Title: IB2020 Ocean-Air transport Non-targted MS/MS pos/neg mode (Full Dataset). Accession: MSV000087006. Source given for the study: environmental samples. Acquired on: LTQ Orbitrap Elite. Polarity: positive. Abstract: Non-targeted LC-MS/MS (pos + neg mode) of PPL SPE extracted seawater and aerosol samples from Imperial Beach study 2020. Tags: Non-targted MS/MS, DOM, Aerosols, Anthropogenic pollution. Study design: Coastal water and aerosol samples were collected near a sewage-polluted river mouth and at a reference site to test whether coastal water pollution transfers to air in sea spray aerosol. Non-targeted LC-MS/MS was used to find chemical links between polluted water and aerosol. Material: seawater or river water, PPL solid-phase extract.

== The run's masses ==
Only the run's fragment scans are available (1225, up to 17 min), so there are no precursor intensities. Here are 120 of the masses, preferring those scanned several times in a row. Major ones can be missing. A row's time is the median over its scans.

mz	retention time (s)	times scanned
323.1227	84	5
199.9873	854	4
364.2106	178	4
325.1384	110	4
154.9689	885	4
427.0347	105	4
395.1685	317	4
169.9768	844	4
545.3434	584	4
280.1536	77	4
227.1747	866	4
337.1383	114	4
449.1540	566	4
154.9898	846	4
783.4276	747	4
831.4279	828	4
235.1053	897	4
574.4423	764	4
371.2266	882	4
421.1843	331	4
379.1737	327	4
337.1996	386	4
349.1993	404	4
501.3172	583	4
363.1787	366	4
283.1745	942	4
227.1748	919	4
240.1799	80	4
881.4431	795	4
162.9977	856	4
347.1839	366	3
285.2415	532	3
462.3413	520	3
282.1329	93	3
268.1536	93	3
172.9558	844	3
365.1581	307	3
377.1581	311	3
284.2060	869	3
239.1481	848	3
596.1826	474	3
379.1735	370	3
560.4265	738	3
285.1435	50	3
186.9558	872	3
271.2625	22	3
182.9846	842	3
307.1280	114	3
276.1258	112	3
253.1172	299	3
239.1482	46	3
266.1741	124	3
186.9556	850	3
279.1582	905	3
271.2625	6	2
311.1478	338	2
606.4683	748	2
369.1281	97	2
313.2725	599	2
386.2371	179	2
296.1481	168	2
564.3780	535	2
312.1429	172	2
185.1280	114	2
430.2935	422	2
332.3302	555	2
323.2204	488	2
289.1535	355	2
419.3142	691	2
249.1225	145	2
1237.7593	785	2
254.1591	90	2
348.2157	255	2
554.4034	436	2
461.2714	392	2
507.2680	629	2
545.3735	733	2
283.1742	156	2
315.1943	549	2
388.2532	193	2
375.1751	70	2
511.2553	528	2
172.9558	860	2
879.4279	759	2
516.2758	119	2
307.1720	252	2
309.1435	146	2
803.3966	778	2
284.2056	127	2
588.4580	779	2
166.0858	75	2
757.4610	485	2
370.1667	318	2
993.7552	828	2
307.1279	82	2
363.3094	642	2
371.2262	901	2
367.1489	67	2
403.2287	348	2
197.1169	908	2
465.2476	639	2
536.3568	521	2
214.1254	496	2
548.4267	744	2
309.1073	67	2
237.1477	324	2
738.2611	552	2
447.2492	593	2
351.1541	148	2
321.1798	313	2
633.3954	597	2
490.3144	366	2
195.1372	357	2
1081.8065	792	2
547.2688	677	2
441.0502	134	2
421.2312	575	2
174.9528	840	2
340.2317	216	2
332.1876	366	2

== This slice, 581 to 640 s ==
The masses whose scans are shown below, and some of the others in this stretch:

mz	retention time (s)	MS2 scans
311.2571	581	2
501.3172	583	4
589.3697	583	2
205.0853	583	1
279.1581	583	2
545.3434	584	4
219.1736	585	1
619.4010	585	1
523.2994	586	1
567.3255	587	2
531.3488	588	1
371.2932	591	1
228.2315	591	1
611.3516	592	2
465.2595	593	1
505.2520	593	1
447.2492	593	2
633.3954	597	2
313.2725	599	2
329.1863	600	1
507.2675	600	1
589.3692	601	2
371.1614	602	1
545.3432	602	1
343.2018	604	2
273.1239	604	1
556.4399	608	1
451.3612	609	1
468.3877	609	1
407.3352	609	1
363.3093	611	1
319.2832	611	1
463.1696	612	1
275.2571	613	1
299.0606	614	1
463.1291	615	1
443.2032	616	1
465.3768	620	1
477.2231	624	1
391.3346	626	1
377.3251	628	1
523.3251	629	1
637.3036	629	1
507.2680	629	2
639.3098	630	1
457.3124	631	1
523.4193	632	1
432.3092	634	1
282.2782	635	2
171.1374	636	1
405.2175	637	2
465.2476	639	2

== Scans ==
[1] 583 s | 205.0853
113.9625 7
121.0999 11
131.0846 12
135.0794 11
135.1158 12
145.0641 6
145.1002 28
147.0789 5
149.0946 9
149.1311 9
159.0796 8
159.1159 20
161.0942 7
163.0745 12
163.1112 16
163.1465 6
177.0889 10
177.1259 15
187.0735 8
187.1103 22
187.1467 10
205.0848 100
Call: Composition C12H13O3+; not identified further. May be an in-source fragment.

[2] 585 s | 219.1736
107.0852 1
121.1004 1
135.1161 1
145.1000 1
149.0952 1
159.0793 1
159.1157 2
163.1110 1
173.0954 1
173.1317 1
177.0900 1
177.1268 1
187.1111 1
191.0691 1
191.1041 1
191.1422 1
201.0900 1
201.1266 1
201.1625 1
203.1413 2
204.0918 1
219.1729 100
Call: Composition C15H23O+; not identified further.
Possible structures for C15H22O [M+H]+ (probability): Nootkatone, C=C(C)C1CCC2=CC(=O)CC(C)C2(C)C1 (4%); C=C(C)C1CC2(C)C(=O)C3(C)CCC2C1C3 (4%); Eremophilone, C=C(C)C1CC(=O)C2=CCCC(C)C2(C)C1 (3%); something else (89%)

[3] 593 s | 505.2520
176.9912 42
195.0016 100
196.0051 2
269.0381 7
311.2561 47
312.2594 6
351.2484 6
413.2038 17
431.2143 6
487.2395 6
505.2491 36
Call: [M+Na]+ of LPG 16:1, C22H43O9P.

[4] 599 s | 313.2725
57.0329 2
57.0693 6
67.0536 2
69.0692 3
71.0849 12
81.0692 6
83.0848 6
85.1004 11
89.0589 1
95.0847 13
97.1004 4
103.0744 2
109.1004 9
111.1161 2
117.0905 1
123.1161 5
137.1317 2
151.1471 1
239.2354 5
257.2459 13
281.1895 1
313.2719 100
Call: Composition C19H37O3+; not identified further. Class: Glycerolipids.

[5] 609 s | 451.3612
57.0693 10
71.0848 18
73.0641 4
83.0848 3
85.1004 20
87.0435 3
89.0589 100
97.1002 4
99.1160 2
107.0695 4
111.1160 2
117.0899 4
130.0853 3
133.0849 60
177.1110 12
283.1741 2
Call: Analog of Laureth-5 (CCCCCCCCCCCCOCCOCCOCCOCCOCCO); mass difference +44.0262, +C2H4O. Likely C24H50O7, observed as [M+H]+. The link is tentative.

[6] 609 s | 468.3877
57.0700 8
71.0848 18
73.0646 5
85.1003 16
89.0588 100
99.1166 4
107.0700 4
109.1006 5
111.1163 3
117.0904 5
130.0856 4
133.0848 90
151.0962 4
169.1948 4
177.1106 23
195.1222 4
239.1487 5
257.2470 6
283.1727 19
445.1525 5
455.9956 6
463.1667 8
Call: Comes out with scan 5, and together they fit one molecule, C24H50O7, as [M+H]+ there and [M+NH4]+ here. The ion is then C24H54NO7+.
Possible structures for C24H50O7 [M+NH4]+ (probability): Hexaethylene glycol monododecyl ether, CCCCCCCCCCCCOCCOCCOCCOCCOCCOCCO (38%); CCCCCCCCCCC(C)OCCOCCOCCOCCOCCOCCO (in silico) (5%); something else (57%)

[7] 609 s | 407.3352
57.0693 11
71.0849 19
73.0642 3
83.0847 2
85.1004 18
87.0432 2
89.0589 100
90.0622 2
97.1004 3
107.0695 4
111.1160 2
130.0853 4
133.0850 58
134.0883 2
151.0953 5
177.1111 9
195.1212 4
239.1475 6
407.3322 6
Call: [M+H]+, C22H46O6, CCCCCCCCCCCCOCCOCCOCCOCCOCCO, Laureth-5 [level 2] Chain, branch and double-bond positions are not determined.

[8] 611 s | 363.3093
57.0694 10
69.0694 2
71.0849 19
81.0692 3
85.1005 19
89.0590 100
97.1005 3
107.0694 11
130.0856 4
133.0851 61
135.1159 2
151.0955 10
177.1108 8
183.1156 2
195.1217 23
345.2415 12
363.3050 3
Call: [M+H]+ of C20H42O5. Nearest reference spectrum 3,6,9,12-Tetraoxatetracosan-1-ol, CCCCCCCCCCCCOCCOCCOCCOCCO; the fit is partial, so an isomer is as likely. The spectrum does not place double bonds or branches.

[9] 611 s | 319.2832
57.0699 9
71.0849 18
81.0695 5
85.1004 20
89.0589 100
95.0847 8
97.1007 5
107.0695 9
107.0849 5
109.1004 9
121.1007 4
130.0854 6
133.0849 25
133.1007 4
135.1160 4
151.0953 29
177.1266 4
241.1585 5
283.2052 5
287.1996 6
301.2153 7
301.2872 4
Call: C18H38O4, [M+H]+: Triethylene Glycol Monododecyl Ether or an isomer (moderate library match). CCCCCCCCCCCCOCCOCCOCCO The spectrum does not place double bonds or branches.

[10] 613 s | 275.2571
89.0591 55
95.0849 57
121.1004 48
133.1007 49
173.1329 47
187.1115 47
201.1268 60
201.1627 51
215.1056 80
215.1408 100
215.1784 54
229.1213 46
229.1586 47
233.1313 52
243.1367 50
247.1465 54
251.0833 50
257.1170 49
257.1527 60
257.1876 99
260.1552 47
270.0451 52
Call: Composition C16H35O3+; not identified further. A better scan would help confirm this.

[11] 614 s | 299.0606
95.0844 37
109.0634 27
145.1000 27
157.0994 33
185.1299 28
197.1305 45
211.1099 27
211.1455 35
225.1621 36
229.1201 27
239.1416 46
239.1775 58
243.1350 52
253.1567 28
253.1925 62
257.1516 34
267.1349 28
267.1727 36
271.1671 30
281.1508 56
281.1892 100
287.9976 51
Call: Unassigned.

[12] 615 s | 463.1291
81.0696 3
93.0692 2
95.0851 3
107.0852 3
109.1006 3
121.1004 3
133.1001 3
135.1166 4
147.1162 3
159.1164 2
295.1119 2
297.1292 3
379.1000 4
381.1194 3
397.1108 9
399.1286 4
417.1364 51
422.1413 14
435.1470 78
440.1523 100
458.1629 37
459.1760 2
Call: Best ion formula, uncertain: C23H22F3N2O3S+. The call may need more than this one scan. Much of the strong signal is not assigned to this ion.

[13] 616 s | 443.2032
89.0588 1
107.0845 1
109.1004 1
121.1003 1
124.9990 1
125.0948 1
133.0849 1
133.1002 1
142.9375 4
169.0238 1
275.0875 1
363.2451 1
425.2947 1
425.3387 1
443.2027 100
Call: Precursor loses SO3 to 363.2451. By mass alone: 133.1002 C10H13+, 133.0849 C6H13O3+, 125.0948 C8H13O+, 109.1004 C8H13+, 89.0588 C4H9O2+.

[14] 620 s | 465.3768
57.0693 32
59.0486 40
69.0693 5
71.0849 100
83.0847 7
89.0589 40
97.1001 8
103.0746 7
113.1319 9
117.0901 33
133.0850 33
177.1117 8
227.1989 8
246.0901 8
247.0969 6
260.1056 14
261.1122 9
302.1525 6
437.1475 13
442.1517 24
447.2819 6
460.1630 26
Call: [M+H]+ of C25H52O7; a weak lead is CCCCCCCCCCCCCOCCOCCOCCOCCOCCOCCO or something close to it. Class: Organooxygen compounds.
Possible structures for C25H52O7 [M+H]+ (probability): CCCCCCCCCCCCCOCCOCCOCCOCCOCCOCCO (20%); CCCCCCCCCCCCOCC(C)OCCOCCOCCOCCOCCO (in silico) (4%); something else (76%)

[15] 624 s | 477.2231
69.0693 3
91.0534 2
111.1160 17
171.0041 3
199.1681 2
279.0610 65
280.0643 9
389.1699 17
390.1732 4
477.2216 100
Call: [M+Na]+ of C27H34O6; a weak lead is CC(C)C(=O)OCC(C)(C)C(OC(=O)c1ccccc1C(=O)OCc1ccccc1)C(C)C or something close to it. Class: Benzene and substituted derivatives.

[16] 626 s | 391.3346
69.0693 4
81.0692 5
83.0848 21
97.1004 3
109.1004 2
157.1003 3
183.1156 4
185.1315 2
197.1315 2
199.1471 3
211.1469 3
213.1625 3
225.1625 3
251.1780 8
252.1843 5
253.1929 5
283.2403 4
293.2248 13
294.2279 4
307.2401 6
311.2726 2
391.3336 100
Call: Composition C29H43+; not identified further. Class: Steroids and steroid derivatives.
Possible structures for C29H46O2 [M+H-2H2O]+ (probability): CCC(C=CC(C)C1CC=C2C3=C(CCC21C)C1(C)CCC(O)CC1(O)CC3)C(C)C (10%); something else (90%)

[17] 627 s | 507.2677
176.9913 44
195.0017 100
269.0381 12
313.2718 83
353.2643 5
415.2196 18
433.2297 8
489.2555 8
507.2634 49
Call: [M+Na]+ of LPG 16:0, C22H45O9P.

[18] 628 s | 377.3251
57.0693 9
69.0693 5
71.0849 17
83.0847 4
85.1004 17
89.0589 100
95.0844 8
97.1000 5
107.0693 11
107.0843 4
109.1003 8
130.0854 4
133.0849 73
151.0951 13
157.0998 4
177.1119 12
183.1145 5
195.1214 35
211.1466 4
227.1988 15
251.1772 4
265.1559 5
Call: [M+H]+ of C21H44O5; a weak lead is 2-[2-[2-(2-tridecoxyethoxy)ethoxy]ethoxy]ethanol, CCCCCCCCCCCCCOCCOCCOCCOCCO or something close to it. Class: Organooxygen compounds.

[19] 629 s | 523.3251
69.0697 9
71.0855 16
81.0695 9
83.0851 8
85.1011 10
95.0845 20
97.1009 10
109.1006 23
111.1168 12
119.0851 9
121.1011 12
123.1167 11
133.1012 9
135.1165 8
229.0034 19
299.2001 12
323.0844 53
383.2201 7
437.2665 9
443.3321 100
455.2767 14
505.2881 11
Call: Best ion formula, uncertain: C29H47O8+.

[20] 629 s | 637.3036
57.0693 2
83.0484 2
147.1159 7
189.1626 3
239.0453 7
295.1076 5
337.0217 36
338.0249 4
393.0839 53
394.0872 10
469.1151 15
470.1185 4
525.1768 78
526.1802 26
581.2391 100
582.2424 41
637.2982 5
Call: Best ion formula, uncertain: C33H51O8P2+.
Possible structures for C33H50O8P2 [M+H]+ (probability): CC(C)(C)c1ccc(OP2(=O)OCC3(CO2)COP(=O)(Oc2ccc(C(C)(C)C)cc2C(C)(C)C)OC3)c(C(C)(C)C)c1 (47%); something else (53%)

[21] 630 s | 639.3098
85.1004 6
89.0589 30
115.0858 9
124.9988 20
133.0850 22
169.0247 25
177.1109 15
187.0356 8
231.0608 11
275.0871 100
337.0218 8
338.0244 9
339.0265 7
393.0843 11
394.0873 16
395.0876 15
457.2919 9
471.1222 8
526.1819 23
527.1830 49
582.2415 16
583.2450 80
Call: Best ion formula, uncertain: C33H51O8P2+. What was isolated is the M+2 isotope of that ion.

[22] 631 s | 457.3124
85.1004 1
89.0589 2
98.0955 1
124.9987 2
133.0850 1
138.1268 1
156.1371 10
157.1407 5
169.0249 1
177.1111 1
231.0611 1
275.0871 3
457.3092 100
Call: Composition C23H46NaO7+; not identified further. Another ion of the same compound would help confirm this.

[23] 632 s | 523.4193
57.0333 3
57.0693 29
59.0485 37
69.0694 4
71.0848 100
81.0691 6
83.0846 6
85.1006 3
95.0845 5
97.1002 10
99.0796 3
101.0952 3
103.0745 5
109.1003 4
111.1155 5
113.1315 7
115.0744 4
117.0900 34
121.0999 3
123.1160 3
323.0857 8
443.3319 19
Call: Ion C28H59O8+, likely [M+H]+ of C28H58O8; structure open. Class: Organooxygen compounds.

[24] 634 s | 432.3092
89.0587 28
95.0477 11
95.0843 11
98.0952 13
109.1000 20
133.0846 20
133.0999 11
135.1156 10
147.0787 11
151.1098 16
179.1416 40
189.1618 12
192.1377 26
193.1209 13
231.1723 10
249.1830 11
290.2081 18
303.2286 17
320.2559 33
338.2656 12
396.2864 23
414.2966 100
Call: Precursor loses H2O to 414.2966, 2 H2O to 396.2864. By mass alone: 135.1156 C10H15+, 133.0999 C10H13+, 133.0846 C6H13O3+, 109.1000 C8H13+, 89.0587 C4H9O2+.

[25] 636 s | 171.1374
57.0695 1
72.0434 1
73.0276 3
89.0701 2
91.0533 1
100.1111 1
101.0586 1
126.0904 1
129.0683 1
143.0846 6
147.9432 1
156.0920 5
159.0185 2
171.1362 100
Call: Ion C10H19O2+, likely [M+H]+ of C10H18O2; structure open.

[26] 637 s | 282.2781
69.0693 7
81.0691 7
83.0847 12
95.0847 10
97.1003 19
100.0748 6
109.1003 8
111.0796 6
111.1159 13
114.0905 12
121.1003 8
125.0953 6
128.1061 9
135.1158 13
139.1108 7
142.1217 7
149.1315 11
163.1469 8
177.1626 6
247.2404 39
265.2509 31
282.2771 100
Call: Tentatively the lipid FA 18:1 amide (C18H35NO, [M+H]+).

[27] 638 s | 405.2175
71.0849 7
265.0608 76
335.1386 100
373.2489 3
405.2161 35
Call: Ion C23H34O4P+, likely [M+H]+ of C23H33O4P; structure open.
Possible structures for C23H33O4P [M+H]+ (probability): CCC(C)(C)c1ccc(OP(=O)(OC)Oc2ccc(C(C)(C)CC)cc2)cc1 (in silico) (17%); something else (83%)

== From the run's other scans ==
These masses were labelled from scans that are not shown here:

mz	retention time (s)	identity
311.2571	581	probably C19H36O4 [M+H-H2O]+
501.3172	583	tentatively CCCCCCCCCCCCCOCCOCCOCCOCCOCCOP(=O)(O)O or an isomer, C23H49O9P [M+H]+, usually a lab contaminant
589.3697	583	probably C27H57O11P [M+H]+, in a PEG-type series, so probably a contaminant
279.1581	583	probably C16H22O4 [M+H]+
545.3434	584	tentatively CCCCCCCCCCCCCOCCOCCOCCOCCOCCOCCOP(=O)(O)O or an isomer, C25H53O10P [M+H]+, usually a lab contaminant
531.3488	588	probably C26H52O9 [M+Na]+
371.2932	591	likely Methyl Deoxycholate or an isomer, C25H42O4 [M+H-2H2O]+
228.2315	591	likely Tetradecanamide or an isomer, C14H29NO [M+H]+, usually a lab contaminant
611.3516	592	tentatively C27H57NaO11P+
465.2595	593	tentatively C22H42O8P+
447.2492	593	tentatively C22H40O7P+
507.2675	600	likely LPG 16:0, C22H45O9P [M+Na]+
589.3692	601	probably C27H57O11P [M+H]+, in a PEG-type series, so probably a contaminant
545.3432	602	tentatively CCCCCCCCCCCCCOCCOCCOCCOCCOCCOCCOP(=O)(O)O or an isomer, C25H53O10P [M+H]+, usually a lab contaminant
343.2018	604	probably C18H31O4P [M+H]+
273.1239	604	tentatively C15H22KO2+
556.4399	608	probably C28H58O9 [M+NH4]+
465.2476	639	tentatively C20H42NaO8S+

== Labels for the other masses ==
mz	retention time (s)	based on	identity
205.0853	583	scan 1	C12H13O3+
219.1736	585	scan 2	C15H23O+
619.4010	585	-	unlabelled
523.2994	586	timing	probably [M+Na]+ of the molecule that gives 501.3172 (tentatively CCCCCCCCCCCCCOCCOCCOCCOCCOCCOP(=O)(O)O or an isomer), usually a lab contaminant
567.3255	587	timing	probably [M+Na]+ of the molecule that gives 545.3434 (tentatively CCCCCCCCCCCCCOCCOCCOCCOCCOCCOCCOP(=O)(O)O or an isomer), usually a lab contaminant
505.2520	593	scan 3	LPG 16:1, C22H43O9P [M+Na]+
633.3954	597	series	probably a PEG-type polymer or detergent, one of a series with steps of C2H4O
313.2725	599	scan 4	C19H37O3+
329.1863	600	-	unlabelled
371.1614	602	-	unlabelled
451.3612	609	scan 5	probably C24H50O7 [M+H]+, in a PEG-type series, so probably a contaminant
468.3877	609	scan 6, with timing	probably [M+NH4]+ of the molecule that gives 451.3612 (C24H50O7), in a PEG-type series, so probably a contaminant
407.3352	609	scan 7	putatively Laureth-5 or an isomer, C22H46O6 [M+H]+, usually a lab contaminant
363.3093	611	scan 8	tentatively 3,6,9,12-Tetraoxatetracosan-1-ol or an isomer, C20H42O5 [M+H]+, usually a lab contaminant
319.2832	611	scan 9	tentatively Triethylene Glycol Monododecyl Ether or an isomer, C18H38O4 [M+H]+, usually a lab contaminant
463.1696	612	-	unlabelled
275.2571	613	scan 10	probably C16H35O3+, in a PEG-type series, so probably a contaminant
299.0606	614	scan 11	unlabelled
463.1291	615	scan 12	tentatively C23H22F3N2O3S+ (the spectrum may be mixed)
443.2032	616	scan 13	unlabelled
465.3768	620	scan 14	tentatively CCCCCCCCCCCCCOCCOCCOCCOCCOCCOCCO or an isomer, C25H52O7 [M+H]+, usually a lab contaminant
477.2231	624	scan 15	tentatively CC(C)C(=O)OCC(C)(C)C(OC(=O)c1ccccc1C(=O)OCc1ccccc1)C(C)C or an isomer, C27H34O6 [M+Na]+, usually a lab contaminant
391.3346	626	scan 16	C29H43+
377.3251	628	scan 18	tentatively 2-[2-[2-(2-tridecoxyethoxy)ethoxy]ethoxy]ethanol or an isomer, C21H44O5 [M+H]+, usually a lab contaminant
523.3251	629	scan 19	tentatively C29H47O8+
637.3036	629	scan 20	tentatively C33H51O8P2+
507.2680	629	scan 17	LPG 16:0, C22H45O9P [M+Na]+
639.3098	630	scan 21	perhaps an isotope peak of C33H51O8P2+
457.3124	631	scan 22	probably C23H46NaO7+
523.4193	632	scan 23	probably C28H58O8 [M+H]+
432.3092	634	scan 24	unlabelled
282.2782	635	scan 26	tentatively FA 18:1 amide, C18H35NO [M+H]+, usually a lab contaminant
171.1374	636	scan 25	probably C10H18O2 [M+H]+
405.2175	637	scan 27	probably C23H33O4P [M+H]+

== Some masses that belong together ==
- At 583 s, 2 masses probably come from one molecule, tentatively CCCCCCCCCCCCCOCCOCCOCCOCCOCCOP(=O)(O)O or an isomer (C23H49O9P), usually a lab contaminant: 501.3172 [M+H]+ and 523.2994 [M+Na]+.
- At 584 s, 2 masses probably come from one molecule, tentatively CCCCCCCCCCCCCOCCOCCOCCOCCOCCOCCOP(=O)(O)O or an isomer (C25H53O10P), usually a lab contaminant: 545.3434 [M+H]+ and 567.3255 [M+Na]+.
- At 609 s, 2 masses probably come from one molecule, C24H50O7, in a PEG-type series, so probably a contaminant: 451.3612 [M+H]+ and 468.3877 [M+NH4]+.